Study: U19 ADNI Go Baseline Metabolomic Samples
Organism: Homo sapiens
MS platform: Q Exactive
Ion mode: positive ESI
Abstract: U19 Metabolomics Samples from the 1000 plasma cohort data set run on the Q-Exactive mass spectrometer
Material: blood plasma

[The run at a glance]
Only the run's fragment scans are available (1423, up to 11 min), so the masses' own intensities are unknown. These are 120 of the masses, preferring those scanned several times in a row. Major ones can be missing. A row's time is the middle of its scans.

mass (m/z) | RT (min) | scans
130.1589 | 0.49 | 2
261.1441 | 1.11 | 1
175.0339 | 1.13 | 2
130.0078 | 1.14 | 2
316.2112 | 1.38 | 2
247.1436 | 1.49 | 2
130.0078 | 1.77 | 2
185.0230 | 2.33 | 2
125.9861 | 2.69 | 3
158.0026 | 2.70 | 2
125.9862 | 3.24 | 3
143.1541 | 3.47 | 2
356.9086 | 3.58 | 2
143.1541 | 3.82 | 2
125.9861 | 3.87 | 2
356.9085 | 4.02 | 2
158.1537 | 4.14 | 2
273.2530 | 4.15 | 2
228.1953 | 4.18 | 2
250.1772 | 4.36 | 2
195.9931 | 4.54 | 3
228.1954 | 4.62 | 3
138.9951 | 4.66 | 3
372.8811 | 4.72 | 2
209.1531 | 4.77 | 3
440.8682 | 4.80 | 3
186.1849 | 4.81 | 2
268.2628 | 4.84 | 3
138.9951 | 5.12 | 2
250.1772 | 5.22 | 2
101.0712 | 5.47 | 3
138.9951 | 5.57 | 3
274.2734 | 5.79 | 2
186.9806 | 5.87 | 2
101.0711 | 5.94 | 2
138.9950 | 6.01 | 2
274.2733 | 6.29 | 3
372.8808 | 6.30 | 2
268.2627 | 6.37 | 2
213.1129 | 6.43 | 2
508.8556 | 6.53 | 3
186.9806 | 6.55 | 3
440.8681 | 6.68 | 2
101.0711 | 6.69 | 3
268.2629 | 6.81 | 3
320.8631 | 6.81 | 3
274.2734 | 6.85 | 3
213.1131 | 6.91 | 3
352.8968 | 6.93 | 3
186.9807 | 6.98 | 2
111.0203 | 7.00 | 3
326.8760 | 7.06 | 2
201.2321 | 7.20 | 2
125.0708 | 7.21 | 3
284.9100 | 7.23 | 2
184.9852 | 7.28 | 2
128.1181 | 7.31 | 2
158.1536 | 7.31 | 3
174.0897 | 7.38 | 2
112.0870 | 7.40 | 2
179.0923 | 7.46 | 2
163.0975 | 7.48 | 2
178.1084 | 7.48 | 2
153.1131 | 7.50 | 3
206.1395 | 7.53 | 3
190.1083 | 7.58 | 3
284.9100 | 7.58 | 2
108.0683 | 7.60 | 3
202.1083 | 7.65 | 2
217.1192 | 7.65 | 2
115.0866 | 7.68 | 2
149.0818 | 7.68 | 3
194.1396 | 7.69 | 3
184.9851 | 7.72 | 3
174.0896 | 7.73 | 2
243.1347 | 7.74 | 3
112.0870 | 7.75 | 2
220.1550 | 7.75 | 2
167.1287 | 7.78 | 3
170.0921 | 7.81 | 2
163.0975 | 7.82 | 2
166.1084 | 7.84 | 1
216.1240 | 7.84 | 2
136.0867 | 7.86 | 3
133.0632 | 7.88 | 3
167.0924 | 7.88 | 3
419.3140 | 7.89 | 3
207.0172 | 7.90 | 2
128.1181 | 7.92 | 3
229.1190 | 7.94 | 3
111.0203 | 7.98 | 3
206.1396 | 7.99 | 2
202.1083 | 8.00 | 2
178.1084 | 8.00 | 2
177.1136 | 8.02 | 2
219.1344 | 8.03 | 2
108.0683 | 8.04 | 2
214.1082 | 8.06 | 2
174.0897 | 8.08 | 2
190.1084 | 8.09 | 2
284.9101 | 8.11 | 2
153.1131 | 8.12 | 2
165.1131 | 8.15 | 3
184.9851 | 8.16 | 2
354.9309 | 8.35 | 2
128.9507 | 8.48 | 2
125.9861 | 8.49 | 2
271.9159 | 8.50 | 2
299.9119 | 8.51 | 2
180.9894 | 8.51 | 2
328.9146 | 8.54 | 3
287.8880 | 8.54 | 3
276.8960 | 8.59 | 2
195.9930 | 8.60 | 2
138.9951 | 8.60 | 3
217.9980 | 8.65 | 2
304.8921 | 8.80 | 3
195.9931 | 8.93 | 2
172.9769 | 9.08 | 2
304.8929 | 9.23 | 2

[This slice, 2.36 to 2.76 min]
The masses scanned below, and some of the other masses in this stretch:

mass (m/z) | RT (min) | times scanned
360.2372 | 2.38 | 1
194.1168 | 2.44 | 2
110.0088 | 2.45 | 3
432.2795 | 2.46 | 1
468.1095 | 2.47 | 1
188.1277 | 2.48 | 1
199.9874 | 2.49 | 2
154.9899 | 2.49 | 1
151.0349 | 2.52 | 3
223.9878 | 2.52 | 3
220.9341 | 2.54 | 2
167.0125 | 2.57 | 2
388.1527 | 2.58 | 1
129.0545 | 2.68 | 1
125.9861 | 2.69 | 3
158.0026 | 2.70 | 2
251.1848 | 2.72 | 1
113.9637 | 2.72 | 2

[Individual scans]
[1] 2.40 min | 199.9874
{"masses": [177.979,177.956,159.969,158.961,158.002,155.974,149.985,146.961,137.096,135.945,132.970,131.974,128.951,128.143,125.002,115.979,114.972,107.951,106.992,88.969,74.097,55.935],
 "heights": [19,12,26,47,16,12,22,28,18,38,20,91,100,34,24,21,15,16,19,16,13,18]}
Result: Reads as inorganic or metal-containing ion.

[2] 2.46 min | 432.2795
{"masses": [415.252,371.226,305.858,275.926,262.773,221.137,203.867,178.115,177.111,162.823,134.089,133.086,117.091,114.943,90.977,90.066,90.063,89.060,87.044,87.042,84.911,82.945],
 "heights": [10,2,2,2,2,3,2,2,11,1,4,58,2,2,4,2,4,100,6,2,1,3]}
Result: [M+NH4]+ of C18H38O10, probably Nonaethylene glycol, OCCOCCOCCOCCOCCOCCOCCOCCOCCO. Likely class: Organooxygen compounds.
Ranked candidates for C18H38O10 [M+NH4]+:
- 86% Nonaethylene glycol, OCCOCCOCCOCCOCCOCCOCCOCCOCCO
- 14% something else
Annotated peaks:
- m/z 177.111 C8H17O4+
- m/z 133.086 C6H13O3+
- m/z 89.060 C4H9O2+
- m/z 87.044 C4H7O2+

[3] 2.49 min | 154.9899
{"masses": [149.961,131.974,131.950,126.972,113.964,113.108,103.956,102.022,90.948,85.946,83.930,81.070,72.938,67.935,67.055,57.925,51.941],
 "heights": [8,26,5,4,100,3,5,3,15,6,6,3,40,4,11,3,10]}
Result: Reads as inorganic or metal-containing ion.

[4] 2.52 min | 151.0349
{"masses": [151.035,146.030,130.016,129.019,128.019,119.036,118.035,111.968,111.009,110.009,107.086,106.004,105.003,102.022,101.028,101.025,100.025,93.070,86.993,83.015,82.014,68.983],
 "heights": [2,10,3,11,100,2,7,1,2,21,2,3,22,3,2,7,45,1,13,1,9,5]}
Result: Probably not a sample metabolite as such: magnesium adduct ion, MgC5H7N2O2+.

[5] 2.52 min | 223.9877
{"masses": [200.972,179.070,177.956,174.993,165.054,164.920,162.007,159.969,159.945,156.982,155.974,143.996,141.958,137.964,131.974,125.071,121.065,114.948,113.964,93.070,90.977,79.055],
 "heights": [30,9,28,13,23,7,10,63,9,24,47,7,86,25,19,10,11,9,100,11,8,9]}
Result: Reads as inorganic or metal-containing ion.

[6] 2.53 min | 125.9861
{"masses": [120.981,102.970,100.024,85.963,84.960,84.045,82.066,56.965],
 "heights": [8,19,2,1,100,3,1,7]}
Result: Probably not a sample metabolite as such: calcium adduct ion, CaC3H4NO2+.

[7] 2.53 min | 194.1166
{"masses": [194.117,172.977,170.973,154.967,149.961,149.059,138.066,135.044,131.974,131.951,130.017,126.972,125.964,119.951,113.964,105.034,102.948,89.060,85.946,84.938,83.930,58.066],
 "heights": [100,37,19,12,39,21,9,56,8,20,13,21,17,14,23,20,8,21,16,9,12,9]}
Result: Ion formula probably C11H16NO2+. This scan alone may not settle the call. Some main peaks are unassigned, so the spectrum may be mixed.

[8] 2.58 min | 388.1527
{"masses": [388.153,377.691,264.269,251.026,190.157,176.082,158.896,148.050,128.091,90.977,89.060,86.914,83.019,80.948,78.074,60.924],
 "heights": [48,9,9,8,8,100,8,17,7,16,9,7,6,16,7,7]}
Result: [M+H]+ of C19H22ClN5O2; best candidate, uncertain: 4'-hydroxytrazodone, O=c1n(CCCN2CCN(c3ccc(O)c(Cl)c3)CC2)nc2ccccn12. Likely class: Diazinanes. This scan alone may not settle the call.
Ranked candidates for C19H22ClN5O2 [M+H]+:
- 57% 4'-hydroxytrazodone, O=c1n(CCCN2CCN(c3ccc(O)c(Cl)c3)CC2)nc2ccccn12
- 3% O=c1n(CCC[N+]2([O-])CCN(c3cccc(Cl)c3)CC2)nc2ccccn12
- 40% something else
Annotated peaks:
- m/z 388.153 precursor
- m/z 251.026 C16H8ClO+
- m/z 176.082 C9H10N3O+
- m/z 148.050 C7H6N3O+

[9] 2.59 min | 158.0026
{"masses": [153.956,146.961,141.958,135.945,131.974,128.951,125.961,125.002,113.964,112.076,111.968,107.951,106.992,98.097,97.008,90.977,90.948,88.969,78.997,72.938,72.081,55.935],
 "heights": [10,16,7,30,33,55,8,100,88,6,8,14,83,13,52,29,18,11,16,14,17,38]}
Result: Unassigned.

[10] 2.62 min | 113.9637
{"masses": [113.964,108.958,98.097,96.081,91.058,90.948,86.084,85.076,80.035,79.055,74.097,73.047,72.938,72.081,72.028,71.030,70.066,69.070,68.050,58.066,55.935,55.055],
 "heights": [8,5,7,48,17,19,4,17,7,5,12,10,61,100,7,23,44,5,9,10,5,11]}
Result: Unknown.

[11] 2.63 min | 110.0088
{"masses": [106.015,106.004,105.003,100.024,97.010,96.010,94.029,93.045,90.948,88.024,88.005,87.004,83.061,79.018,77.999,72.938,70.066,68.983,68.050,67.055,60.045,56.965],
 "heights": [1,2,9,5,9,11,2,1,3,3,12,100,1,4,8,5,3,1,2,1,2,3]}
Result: Probably not a sample metabolite as such: magnesium adduct ion, MgC3H4NO2+.

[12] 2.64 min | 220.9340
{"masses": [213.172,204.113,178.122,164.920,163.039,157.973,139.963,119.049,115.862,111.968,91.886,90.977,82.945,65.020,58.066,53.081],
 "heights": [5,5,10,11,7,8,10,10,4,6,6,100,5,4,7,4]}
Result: Reads as inorganic or metal-containing ion.

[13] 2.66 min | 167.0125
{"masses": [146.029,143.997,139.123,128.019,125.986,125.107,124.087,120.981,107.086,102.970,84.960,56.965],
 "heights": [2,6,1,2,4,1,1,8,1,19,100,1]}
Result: Reads as inorganic or metal-containing ion.

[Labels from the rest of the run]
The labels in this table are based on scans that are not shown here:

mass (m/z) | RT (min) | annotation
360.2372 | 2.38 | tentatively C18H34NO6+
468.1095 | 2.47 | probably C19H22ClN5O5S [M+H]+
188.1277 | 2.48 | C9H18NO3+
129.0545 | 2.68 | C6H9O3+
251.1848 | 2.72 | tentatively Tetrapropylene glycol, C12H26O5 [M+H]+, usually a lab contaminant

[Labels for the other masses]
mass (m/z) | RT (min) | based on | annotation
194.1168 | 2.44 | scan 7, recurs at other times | tentatively C11H16NO2+ (the spectrum may be mixed) (perhaps background, or a peak's tail)
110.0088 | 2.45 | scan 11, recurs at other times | probably a magnesium adduct ion (perhaps background, or a peak's tail)
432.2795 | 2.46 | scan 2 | likely Nonaethylene glycol, C18H38O10 [M+NH4]+, usually a lab contaminant
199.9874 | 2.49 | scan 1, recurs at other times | probably an inorganic or metal-containing ion (perhaps background, or a peak's tail)
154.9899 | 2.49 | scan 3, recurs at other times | probably an inorganic or metal-containing ion (perhaps background, or a peak's tail)
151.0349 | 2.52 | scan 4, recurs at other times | probably a magnesium adduct ion (perhaps background, or a peak's tail)
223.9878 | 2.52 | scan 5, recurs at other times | probably an inorganic or metal-containing ion (perhaps background, or a peak's tail)
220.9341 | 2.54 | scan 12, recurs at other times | probably an inorganic or metal-containing ion (perhaps background, or a peak's tail)
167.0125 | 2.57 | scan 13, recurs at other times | probably an inorganic or metal-containing ion (perhaps background, or a peak's tail)
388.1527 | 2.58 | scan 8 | tentatively 4'-hydroxytrazodone, C19H22ClN5O2 [M+H]+
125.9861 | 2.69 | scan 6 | probably a calcium adduct ion
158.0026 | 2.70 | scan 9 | not assigned
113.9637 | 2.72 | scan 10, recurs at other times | not assigned (perhaps background, or a peak's tail)